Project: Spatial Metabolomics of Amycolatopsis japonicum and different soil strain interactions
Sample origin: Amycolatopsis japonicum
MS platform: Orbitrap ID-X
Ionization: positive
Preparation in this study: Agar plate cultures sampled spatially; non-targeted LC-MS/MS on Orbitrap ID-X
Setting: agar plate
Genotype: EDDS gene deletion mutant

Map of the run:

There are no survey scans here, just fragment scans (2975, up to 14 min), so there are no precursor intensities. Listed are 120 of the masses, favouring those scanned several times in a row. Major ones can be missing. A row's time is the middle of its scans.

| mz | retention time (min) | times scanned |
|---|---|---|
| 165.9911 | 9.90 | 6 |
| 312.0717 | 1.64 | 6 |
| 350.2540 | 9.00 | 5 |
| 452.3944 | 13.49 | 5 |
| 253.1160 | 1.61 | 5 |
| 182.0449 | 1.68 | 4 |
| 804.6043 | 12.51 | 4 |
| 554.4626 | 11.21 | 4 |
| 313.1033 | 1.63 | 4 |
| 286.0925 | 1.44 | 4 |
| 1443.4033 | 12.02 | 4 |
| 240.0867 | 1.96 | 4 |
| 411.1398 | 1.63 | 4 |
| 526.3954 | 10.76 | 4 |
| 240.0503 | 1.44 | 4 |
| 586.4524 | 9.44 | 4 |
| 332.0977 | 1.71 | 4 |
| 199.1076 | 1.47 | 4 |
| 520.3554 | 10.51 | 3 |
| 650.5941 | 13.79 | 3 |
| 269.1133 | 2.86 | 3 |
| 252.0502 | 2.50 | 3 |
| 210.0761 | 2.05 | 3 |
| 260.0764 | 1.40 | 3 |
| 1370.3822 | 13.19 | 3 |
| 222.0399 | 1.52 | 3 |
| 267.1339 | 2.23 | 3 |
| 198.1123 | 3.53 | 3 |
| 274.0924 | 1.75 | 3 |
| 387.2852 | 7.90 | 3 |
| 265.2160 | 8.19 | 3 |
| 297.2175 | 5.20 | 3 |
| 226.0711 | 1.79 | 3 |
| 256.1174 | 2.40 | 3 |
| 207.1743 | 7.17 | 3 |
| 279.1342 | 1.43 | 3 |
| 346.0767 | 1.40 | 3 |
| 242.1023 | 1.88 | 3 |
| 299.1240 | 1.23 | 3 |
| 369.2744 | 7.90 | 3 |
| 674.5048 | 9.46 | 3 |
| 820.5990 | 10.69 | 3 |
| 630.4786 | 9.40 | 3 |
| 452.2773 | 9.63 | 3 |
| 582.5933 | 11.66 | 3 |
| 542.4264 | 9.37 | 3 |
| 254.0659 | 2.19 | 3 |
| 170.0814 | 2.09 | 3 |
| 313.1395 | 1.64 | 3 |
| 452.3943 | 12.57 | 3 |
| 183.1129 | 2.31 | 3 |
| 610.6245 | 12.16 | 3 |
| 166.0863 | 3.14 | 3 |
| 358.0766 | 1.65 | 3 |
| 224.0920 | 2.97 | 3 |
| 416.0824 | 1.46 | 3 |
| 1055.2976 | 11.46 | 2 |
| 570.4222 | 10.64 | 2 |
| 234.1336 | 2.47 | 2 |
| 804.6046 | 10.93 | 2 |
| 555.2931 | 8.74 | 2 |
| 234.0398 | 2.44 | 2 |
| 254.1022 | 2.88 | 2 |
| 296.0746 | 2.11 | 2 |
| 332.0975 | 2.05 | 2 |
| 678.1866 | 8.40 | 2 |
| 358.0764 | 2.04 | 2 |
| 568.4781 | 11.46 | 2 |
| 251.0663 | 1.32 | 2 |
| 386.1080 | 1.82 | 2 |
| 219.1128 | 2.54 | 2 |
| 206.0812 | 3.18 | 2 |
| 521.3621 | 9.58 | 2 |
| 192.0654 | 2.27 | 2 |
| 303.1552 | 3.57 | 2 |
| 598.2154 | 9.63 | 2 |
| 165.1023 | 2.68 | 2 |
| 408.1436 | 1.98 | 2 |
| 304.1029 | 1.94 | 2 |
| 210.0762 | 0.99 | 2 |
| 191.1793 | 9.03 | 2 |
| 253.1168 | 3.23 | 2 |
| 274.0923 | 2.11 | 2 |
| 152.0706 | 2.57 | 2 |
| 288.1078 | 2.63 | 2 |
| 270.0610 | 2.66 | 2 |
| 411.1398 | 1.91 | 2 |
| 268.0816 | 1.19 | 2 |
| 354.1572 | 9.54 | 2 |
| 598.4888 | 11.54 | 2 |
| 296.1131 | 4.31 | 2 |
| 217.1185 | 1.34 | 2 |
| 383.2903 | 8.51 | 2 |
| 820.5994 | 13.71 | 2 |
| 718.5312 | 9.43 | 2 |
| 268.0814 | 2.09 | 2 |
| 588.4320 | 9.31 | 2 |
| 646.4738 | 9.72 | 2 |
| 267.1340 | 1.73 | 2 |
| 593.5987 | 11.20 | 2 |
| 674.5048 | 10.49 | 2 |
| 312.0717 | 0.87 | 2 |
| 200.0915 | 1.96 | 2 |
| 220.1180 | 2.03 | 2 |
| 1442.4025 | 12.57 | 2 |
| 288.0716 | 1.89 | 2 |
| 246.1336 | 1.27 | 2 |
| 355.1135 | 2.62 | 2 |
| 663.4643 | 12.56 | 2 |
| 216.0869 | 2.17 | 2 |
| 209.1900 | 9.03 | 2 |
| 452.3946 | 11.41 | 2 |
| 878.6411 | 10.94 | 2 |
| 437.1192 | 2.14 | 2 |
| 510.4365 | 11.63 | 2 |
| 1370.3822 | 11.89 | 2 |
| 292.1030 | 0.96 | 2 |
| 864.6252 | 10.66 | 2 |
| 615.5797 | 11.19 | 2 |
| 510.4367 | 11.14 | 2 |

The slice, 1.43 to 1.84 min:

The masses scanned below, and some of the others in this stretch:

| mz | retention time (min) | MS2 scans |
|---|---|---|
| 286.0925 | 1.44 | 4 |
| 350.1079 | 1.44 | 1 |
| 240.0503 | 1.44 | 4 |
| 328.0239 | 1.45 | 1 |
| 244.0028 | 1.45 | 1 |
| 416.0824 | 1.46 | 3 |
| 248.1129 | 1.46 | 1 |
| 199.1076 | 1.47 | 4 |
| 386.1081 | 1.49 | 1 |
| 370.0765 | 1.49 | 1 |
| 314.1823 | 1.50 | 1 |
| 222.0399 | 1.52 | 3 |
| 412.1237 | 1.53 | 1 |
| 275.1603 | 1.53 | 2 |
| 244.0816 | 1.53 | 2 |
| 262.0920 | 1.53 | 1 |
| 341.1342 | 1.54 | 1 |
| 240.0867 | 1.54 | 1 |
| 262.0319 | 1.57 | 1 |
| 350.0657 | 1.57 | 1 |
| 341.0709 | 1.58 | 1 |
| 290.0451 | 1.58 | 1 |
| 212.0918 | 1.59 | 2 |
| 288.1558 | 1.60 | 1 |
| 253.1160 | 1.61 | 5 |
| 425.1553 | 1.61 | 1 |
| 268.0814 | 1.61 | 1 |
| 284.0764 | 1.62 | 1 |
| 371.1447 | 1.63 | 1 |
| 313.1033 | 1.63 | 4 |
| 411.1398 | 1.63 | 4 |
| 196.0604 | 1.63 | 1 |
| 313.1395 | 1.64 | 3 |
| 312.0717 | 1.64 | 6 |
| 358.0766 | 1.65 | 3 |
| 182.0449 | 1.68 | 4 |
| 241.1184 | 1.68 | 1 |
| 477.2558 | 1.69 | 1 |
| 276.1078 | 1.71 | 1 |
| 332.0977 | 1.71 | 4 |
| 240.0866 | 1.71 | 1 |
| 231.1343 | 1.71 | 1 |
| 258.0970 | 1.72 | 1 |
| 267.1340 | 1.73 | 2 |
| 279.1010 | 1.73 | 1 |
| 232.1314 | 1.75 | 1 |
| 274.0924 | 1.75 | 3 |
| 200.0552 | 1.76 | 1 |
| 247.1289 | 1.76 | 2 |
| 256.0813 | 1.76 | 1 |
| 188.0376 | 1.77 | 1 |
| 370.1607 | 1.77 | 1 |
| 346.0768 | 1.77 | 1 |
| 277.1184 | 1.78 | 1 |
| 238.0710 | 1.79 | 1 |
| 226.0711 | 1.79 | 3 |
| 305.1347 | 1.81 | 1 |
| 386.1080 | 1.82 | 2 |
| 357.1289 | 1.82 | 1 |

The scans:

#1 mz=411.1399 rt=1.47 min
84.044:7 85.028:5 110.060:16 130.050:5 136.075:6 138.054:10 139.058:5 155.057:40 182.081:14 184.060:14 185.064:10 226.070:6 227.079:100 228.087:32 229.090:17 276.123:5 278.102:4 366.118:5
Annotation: Small ions: 138.054 C7H8NO2+, 136.075 C8H10NO+, 130.050 C5H8NO3+, 110.060 C6H8NO+, 84.044 C4H6NO+.

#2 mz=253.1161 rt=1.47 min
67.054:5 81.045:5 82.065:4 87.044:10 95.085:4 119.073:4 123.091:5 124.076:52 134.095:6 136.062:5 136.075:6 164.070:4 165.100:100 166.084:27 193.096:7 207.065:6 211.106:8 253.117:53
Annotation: Likely formula C10H18N2O4 ([M+Na]+, ion C10H18N2NaO4+). (p = 0.77). Likely class: Carboxylic acids and derivatives. This scan alone may not settle the call.
Peak formulas, by exact mass: 67.054: C5H7+ | 81.045: C4H5N2+ | 82.065: C5H8N+ | 87.044: C4H7O2+ | 95.085: C7H11+ | 123.091: C7H11N2+ | 124.076: C7H10NO+ | 134.095: C9H12N+ | 136.075: C8H10NO+ | 164.070: C9H10NO2+ | 165.100: C7H14N2NaO+ | 166.084: C7H13NNaO2+ | 211.106: C8H16N2NaO3+ | 253.117: precursor
Ranked candidates for C10H18N2O4 [M+Na]+: N,N'-Diacetyl-lysine, CC(=O)NCCCCC(NC(C)=O)C(=O)O: 0.38 | something else: 0.62

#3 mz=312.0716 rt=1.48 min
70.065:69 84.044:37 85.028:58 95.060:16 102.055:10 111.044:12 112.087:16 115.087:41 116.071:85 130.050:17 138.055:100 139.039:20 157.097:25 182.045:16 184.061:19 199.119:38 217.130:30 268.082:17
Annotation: Tentative composition C13H14NO8+. This scan alone may not settle the call. (p = 0.80).
Peak formulas, by exact mass: 70.065: C4H8N+ | 84.044: C4H6NO+ | 85.028: C4H5O2+ | 102.055: C4H8NO2+ | 111.044: C6H7O2+ | 116.071: C5H10NO2+ | 130.050: C5H8NO3+ | 138.055: C7H8NO2+ | 139.039: C7H7O3+ | 182.045: C8H8NO4+ | 184.061: C8H10NO4+ | 268.082: C12H14NO6+

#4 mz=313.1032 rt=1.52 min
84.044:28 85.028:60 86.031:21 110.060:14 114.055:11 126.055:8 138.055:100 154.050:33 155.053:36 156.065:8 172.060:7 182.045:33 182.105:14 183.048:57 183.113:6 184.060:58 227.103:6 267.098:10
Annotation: Tentative composition C13H17N2O7+. (p = 0.87). Likely class: Carboxylic acids and derivatives.
Peak formulas, by exact mass: 84.044: C4H6NO+ | 85.028: C4H5O2+ | 110.060: C6H8NO+ | 114.055: C5H8NO2+ | 126.055: C6H8NO2+ | 138.055: C7H8NO2+ | 154.050: C7H8NO3+ | 156.065: C7H10NO3+ | 172.060: C7H10NO4+ | 182.045: C8H8NO4+ | 182.105: C9H14N2O2+• | 183.113: C9H15N2O2+ | 184.060: C8H10NO4+ | 227.103: C10H15N2O4+ | 267.098: C12H15N2O5+

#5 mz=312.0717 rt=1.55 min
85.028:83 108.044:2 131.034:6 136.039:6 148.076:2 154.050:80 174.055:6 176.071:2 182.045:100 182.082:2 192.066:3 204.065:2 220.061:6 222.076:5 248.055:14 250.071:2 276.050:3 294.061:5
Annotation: Tentative composition C13H14NO8+. (p = 0.83).
Peak formulas, by exact mass: 85.028: C4H5O2+ | 131.034: C5H7O4+ | 136.039: C7H6NO2+ | 154.050: C7H8NO3+ | 174.055: C10H8NO2+ | 182.045: C8H8NO4+ | 220.061: C11H10NO4+ | 222.076: C11H12NO4+ | 248.055: C12H10NO5+ | 294.061: C13H12NO7+

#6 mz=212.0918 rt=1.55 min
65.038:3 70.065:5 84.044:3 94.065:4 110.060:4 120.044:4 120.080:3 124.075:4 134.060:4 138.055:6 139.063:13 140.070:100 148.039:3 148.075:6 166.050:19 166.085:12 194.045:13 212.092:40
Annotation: Likely formula C10H13NO4 ([M+H]+, ion C10H14NO4+). (p = 0.81).
Peak formulas, by exact mass: 70.065: C4H8N+ | 124.075: C7H10NO+ | 138.055: C7H8NO2+ | 139.063: C7H9NO2+• | 140.070: C7H10NO2+ | 148.075: C9H10NO+ | 166.050: C8H8NO3+ | 166.085: C9H12NO2+ | 212.092: precursor

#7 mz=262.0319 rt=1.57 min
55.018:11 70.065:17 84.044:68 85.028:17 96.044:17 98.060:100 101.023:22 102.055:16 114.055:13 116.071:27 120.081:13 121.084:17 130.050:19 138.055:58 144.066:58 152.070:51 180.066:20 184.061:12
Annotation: Ion formula C10H9NNaO6+; adduct and structure open. Another ion of the same compound would help confirm this.

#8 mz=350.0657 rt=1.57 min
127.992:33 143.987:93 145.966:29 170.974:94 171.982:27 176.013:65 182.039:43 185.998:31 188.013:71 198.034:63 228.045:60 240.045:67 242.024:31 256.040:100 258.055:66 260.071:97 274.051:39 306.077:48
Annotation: Neutral losses: C6H10O5 to 188.013.

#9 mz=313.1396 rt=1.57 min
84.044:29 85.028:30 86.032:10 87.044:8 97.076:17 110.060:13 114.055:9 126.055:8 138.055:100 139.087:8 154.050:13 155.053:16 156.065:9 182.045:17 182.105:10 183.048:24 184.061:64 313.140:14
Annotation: Ion formula C14H21N2O6+; adduct and structure open. (p = 0.98).
Peak formulas, by exact mass: 84.044: C4H6NO+ | 85.028: C4H5O2+ | 87.044: C4H7O2+ | 97.076: C5H9N2+ | 110.060: C6H8NO+ | 114.055: C5H8NO2+ | 126.055: C6H8NO2+ | 138.055: C7H8NO2+ | 139.087: C7H11N2O+ | 154.050: C7H8NO3+ | 156.065: C7H10NO3+ | 182.045: C8H8NO4+ | 184.061: C8H10NO4+ | 313.140: precursor

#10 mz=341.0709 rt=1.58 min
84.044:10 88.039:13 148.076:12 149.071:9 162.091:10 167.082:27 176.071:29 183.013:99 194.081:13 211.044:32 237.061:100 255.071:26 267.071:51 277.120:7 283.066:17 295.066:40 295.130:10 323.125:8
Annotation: Candidate ion formulas, none certain: C15H18ClN2O3S+ 0.29. Neutral losses: C2H2O3 to 267.071, C3H2O3 to 255.071. Small ions: 88.039 C3H6NO2+, 84.044 C4H6NO+.

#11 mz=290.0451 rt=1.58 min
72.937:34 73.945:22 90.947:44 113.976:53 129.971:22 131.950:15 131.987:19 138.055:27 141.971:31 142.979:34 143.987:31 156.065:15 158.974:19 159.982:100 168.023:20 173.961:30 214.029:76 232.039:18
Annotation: Reads as inorganic or metal-containing ion. (p = 0.65)

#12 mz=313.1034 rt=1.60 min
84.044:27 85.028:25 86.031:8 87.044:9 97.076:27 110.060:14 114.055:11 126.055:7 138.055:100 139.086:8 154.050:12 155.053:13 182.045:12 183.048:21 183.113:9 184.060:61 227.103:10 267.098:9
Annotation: Tentative composition C13H17N2O7+. (p = 0.87). Likely class: Carboxylic acids and derivatives.
Peak formulas, by exact mass: 84.044: C4H6NO+ | 85.028: C4H5O2+ | 87.044: C4H7O2+ | 97.076: C5H9N2+ | 110.060: C6H8NO+ | 114.055: C5H8NO2+ | 126.055: C6H8NO2+ | 138.055: C7H8NO2+ | 139.086: C7H11N2O+ | 154.050: C7H8NO3+ | 182.045: C8H8NO4+ | 183.113: C9H15N2O2+ | 184.060: C8H10NO4+ | 227.103: C10H15N2O4+ | 267.098: C12H15N2O5+

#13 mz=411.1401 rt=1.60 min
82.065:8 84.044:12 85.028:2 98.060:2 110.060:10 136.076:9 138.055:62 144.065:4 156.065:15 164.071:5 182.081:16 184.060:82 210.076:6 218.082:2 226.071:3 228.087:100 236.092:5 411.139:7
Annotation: Candidate ion formulas, none certain: C18H23N2O9+ 0.79. The first would be C18H22N2O9 as [M+H]+. Under C18H23N2O9+: fragments: 228.087 C10H14NO5+, 210.076 C10H12NO4+, 184.060 C8H10NO4+, 182.081 C9H12NO3+, 164.071 C9H10NO2+, 156.065 C7H10NO3+, 144.065 C6H10NO3+, 138.055 C7H8NO2+, 136.076 C8H10NO+, 110.060 C6H8NO+, 84.044 C4H6NO+, 82.065 C5H8N+.

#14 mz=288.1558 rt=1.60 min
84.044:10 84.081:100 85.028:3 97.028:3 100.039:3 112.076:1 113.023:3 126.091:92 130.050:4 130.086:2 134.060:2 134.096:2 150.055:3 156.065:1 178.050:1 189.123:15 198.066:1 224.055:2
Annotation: Likely formula C12H21N3O5 ([M+H]+, ion C12H22N3O5+). (p = 0.99). Likely class: Carboxylic acids and derivatives.
Peak formulas, by exact mass: 84.044: C4H6NO+ | 84.081: C5H10N+ | 126.091: C7H12NO+ | 130.050: C5H8NO3+ | 189.123: C8H17N2O3+
Ranked candidates for C12H21N3O5 [M+H]+: CC(=O)NCCCCC(NC(=O)CNC(C)=O)C(=O)O (in silico): 0.18 | something else: 0.82

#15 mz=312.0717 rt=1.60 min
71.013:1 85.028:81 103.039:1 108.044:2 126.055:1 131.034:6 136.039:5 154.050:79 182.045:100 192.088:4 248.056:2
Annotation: Tentative composition C13H14NO8+. (p = 0.83).
Peak formulas, by exact mass: 85.028: C4H5O2+ | 131.034: C5H7O4+ | 136.039: C7H6NO2+ | 154.050: C7H8NO3+ | 182.045: C8H8NO4+

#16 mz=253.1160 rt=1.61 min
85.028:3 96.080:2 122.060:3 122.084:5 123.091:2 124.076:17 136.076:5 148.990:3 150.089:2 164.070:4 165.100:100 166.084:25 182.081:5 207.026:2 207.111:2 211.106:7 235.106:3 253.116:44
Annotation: Likely N,N'-Diacetyl-lysine, CC(=O)NCCCCC(NC(C)=O)C(=O)O (C10H18N2O4, [M+Na]+). (p = 0.78). Likely class: Carboxylic acids and derivatives.
Peak formulas, by exact mass: 124.076: C7H10NO+ | 136.076: C8H10NO+ | 165.100: C7H14N2NaO+ | 166.084: C7H13NNaO2+ | 182.081: C9H12NO3+ | 211.106: C8H16N2NaO3+ | 253.116: precursor
Ranked candidates for C10H18N2O4 [M+Na]+: N,N'-Diacetyl-lysine, CC(=O)NCCCCC(NC(C)=O)C(=O)O: 0.78 | something else: 0.22

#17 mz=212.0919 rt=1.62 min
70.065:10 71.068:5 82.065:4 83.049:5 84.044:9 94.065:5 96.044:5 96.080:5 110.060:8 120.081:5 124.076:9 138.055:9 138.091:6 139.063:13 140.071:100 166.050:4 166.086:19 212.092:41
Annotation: Likely formula C10H13NO4 ([M+H]+, ion C10H14NO4+). (p = 0.82).
Peak formulas, by exact mass: 70.065: C4H8N+ | 83.049: C5H7O+ | 84.044: C4H6NO+ | 94.065: C6H8N+ | 96.044: C5H6NO+ | 96.080: C6H10N+ | 110.060: C6H8NO+ | 120.081: C8H10N+ | 124.076: C7H10NO+ | 138.055: C7H8NO2+ | 138.091: C8H12NO+ | 139.063: C7H9NO2+• | 140.071: C7H10NO2+ | 166.050: C8H8NO3+ | 166.086: C9H12NO2+ | 212.092: precursor

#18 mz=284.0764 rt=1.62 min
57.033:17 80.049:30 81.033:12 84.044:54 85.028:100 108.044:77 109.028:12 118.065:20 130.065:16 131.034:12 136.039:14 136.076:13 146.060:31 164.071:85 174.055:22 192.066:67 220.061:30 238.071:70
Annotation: Ion formula C12H14NO7+; adduct and structure open. (p = 0.99).
Peak formulas, by exact mass: 57.033: C3H5O+ | 80.049: C5H6N+ | 81.033: C5H5O+ | 84.044: C4H6NO+ | 85.028: C4H5O2+ | 108.044: C6H6NO+ | 109.028: C6H5O2+ | 118.065: C8H8N+ | 130.065: C9H8N+ | 131.034: C5H7O4+ | 136.039: C7H6NO2+ | 136.076: C8H10NO+ | 146.060: C9H8NO+ | 164.071: C9H10NO2+ | 174.055: C10H8NO2+ | 192.066: C10H10NO3+ | 220.061: C11H10NO4+ | 238.071: C11H12NO5+

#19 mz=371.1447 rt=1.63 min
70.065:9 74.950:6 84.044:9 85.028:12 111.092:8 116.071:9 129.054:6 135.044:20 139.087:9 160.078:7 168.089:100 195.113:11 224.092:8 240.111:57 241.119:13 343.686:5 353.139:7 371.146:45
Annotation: Neutral losses: C6H8O6 to 195.113. Small ions: 139.087 C7H11N2O+, 129.054 C6H9O3+, 116.071 C5H10NO2+, 111.092 C6H11N2+, 85.028 C4H5O2+, 84.044 C4H6NO+, 70.065 C4H8N+.

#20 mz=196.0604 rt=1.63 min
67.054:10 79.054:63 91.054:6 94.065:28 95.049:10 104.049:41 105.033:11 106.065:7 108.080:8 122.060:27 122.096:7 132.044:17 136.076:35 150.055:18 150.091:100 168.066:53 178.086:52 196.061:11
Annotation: Likely formula C9H9NO4 ([M+H]+, ion C9H10NO4+). (p = 0.95).
Peak formulas, by exact mass: 67.054: C5H7+ | 79.054: C6H7+ | 91.054: C7H7+ | 94.065: C6H8N+ | 95.049: C6H7O+ | 104.049: C7H6N+ | 105.033: C7H5O+ | 106.065: C7H8N+ | 108.080: C7H10N+ | 122.060: C7H8NO+ | 132.044: C8H6NO+ | 150.055: C8H8NO2+ | 168.066: C8H10NO3+ | 196.061: precursor

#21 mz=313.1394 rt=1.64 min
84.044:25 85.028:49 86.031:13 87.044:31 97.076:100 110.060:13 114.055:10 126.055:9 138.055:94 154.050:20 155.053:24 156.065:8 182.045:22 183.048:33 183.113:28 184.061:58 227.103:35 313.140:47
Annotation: Ion formula C14H21N2O6+; adduct and structure open. (p = 0.98).
Peak formulas, by exact mass: 84.044: C4H6NO+ | 85.028: C4H5O2+ | 87.044: C4H7O2+ | 97.076: C5H9N2+ | 110.060: C6H8NO+ | 114.055: C5H8NO2+ | 126.055: C6H8NO2+ | 138.055: C7H8NO2+ | 154.050: C7H8NO3+ | 156.065: C7H10NO3+ | 182.045: C8H8NO4+ | 183.113: C9H15N2O2+ | 184.061: C8H10NO4+ | 227.103: C10H15N2O4+ | 313.140: precursor

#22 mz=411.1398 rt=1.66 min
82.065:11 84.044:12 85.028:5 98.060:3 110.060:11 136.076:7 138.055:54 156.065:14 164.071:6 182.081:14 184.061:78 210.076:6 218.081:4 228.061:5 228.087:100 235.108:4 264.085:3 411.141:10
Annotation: C18H23N2O9+ fits the precursor's mass; [M+H]+ of C18H22N2O9. Structure not assigned.
Peak formulas, by exact mass: 82.065: C5H8N+ | 84.044: C4H6NO+ | 85.028: C4H5O2+ | 110.060: C6H8NO+ | 136.076: C8H10NO+ | 138.055: C7H8NO2+ | 156.065: C7H10NO3+ | 182.081: C9H12NO3+ | 184.061: C8H10NO4+ | 210.076: C10H12NO4+ | 228.087: C10H14NO5+ | 235.108: C12H15N2O3+ | 411.141: precursor

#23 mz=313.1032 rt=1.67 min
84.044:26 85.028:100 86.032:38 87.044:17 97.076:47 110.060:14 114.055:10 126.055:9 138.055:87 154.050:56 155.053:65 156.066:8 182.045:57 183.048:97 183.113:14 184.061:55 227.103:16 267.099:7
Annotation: Ion formula C13H17N2O7+; adduct and structure open. (p = 0.97). Likely class: Carboxylic acids and derivatives. This scan alone may not settle the call.
Peak formulas, by exact mass: 84.044: C4H6NO+ | 85.028: C4H5O2+ | 87.044: C4H7O2+ | 97.076: C5H9N2+ | 110.060: C6H8NO+ | 114.055: C5H8NO2+ | 126.055: C6H8NO2+ | 138.055: C7H8NO2+ | 154.050: C7H8NO3+ | 156.066: C7H10NO3+ | 182.045: C8H8NO4+ | 183.113: C9H15N2O2+ | 184.061: C8H10NO4+ | 227.103: C10H15N2O4+

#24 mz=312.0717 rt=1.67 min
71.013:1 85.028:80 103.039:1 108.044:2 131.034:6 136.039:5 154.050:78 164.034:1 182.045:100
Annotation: Tentative composition C13H14NO8+. (p = 0.83).
Peak formulas, by exact mass: 85.028: C4H5O2+ | 131.034: C5H7O4+ | 136.039: C7H6NO2+ | 154.050: C7H8NO3+ | 182.045: C8H8NO4+

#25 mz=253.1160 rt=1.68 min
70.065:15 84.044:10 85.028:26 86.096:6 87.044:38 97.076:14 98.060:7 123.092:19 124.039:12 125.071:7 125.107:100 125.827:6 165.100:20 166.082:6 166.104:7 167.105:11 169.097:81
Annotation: Likely N,N'-Diacetyl-lysine, CC(=O)NCCCCC(NC(C)=O)C(=O)O (C10H18N2O4, [M+Na]+). (p = 0.76). Likely class: Carboxylic acids and derivatives. This scan alone may not settle the call.
Peak formulas, by exact mass: 70.065: C4H8N+ | 84.044: C4H6NO+ | 85.028: C4H5O2+ | 86.096: C5H12N+ | 87.044: C4H7O2+ | 97.076: C5H9N2+ | 98.060: C5H8NO+ | 123.092: C7H11N2+ | 124.039: C6H6NO2+ | 125.071: C6H9N2O+ | 125.107: C7H13N2+ | 165.100: C7H14N2NaO+ | 169.097: C8H13N2O2+
Ranked candidates for C10H18N2O4 [M+Na]+: N,N'-Diacetyl-lysine, CC(=O)NCCCCC(NC(C)=O)C(=O)O: 0.76 | something else: 0.24

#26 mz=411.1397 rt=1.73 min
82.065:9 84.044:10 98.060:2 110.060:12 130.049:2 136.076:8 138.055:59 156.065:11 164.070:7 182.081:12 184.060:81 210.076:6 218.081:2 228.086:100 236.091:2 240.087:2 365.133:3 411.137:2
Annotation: Level 4: C18H22N2O9 | [M+H]+.
Peak formulas, by exact mass: 82.065: C5H8N+ | 84.044: C4H6NO+ | 110.060: C6H8NO+ | 136.076: C8H10NO+ | 138.055: C7H8NO2+ | 156.065: C7H10NO3+ | 164.070: C9H10NO2+ | 182.081: C9H12NO3+ | 184.060: C8H10NO4+ | 210.076: C10H12NO4+ | 228.086: C10H14NO5+ | 411.137: precursor

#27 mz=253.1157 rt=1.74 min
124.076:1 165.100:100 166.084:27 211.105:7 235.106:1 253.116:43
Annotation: Likely N,N'-Diacetyl-lysine, CC(=O)NCCCCC(NC(C)=O)C(=O)O (C10H18N2O4, [M+Na]+). (p = 0.80). Likely class: Carboxylic acids and derivatives.
Peak formulas, by exact mass: 165.100: C7H14N2NaO+ | 166.084: C7H13NNaO2+ | 211.105: C8H16N2NaO3+ | 253.116: precursor
Ranked candidates for C10H18N2O4 [M+Na]+: N,N'-Diacetyl-lysine, CC(=O)NCCCCC(NC(C)=O)C(=O)O: 0.80 | something else: 0.20

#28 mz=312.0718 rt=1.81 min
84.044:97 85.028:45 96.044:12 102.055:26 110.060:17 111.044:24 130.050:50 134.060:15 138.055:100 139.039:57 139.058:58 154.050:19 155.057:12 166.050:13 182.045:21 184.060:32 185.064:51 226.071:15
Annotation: Tentative composition C13H14NO8+. (p = 0.63).
Peak formulas, by exact mass: 84.044: C4H6NO+ | 85.028: C4H5O2+ | 96.044: C5H6NO+ | 102.055: C4H8NO2+ | 110.060: C6H8NO+ | 111.044: C6H7O2+ | 130.050: C5H8NO3+ | 134.060: C8H8NO+ | 138.055: C7H8NO2+ | 139.039: C7H7O3+ | 154.050: C7H8NO3+ | 155.057: C7H9NO3+• | 166.050: C8H8NO3+ | 182.045: C8H8NO4+ | 184.060: C8H10NO4+ | 226.071: C10H12NO5+

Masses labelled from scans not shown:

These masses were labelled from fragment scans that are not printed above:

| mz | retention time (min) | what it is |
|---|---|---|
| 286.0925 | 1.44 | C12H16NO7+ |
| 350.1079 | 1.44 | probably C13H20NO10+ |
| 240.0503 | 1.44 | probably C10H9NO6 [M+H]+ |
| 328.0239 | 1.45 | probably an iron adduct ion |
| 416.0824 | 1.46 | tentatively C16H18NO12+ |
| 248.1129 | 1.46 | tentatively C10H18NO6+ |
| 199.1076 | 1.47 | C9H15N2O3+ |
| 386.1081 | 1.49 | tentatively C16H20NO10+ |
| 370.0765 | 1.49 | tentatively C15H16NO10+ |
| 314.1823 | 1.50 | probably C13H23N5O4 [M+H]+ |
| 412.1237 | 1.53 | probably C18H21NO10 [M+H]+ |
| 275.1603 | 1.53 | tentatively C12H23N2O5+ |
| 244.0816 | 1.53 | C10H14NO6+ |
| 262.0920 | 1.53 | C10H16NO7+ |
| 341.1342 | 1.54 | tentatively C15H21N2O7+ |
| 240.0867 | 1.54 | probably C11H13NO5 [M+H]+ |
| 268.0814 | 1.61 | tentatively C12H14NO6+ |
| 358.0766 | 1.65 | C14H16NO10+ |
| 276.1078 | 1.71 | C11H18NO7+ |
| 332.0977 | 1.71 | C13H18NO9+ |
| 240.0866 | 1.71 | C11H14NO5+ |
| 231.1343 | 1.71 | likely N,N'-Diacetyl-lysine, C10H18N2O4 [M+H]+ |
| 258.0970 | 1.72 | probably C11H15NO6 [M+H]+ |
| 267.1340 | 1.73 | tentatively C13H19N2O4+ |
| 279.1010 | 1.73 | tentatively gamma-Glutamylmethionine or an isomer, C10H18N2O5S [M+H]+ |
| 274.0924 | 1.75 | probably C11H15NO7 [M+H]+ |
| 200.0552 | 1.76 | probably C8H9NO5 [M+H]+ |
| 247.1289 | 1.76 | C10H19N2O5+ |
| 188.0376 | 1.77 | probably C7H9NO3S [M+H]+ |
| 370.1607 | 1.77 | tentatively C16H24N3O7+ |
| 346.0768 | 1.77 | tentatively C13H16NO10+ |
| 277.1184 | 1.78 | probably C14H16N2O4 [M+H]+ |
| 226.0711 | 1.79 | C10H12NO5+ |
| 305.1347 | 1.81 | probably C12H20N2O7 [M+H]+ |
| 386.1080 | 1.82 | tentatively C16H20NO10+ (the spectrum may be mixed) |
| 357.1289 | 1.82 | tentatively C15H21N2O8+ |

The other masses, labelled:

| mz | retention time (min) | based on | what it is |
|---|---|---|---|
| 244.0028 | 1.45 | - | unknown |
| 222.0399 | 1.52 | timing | probably [M+H-H2O]+ of the molecule that gives 240.0503 (C10H9NO6) |
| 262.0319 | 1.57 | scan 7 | probably C10H9NNaO6+ |
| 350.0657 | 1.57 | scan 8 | unknown |
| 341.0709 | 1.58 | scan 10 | unknown |
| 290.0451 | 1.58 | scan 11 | probably an inorganic or metal-containing ion |
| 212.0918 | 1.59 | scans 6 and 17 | probably C10H13NO4 [M+H]+ |
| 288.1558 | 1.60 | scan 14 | probably C12H21N3O5 [M+H]+ |
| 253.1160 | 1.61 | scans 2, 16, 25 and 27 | likely N,N'-Diacetyl-lysine, C10H18N2O4 [M+Na]+ |
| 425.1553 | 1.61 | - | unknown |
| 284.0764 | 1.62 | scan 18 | C12H14NO7+ |
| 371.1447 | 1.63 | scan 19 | unknown |
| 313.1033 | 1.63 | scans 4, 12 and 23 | tentatively C13H17N2O7+ |
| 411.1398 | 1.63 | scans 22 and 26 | probably C18H22N2O9 [M+H]+ |
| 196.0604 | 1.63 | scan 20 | probably C9H9NO4 [M+H]+ |
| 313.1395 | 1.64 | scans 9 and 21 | C14H21N2O6+ |
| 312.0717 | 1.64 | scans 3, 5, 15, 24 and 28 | tentatively C13H14NO8+ |
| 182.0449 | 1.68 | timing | probably [M+H-H2O]+ of the molecule that gives 200.0552 (C8H9NO5) |
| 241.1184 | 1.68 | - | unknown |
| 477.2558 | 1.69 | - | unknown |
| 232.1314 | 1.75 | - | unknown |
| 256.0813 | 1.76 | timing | probably [M+H-H2O]+ of the molecule that gives 274.0924 (C11H15NO7) |
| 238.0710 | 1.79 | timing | probably [M+H-2H2O]+ of the molecule that gives 274.0924 (C11H15NO7) |

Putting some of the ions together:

- At 1.44 min, 2 masses probably come from one molecule, C10H9NO6: 240.0503 [M+H]+ and 222.0399 [M+H-H2O]+.
- At 1.75 min, 3 masses probably come from one molecule, C11H15NO7: 274.0924 [M+H]+, 256.0813 [M+H-H2O]+ and 238.0710 [M+H-2H2O]+.
- At 1.76 min, 2 masses probably come from one molecule, C8H9NO5: 200.0552 [M+H]+ and 182.0449 [M+H-H2O]+.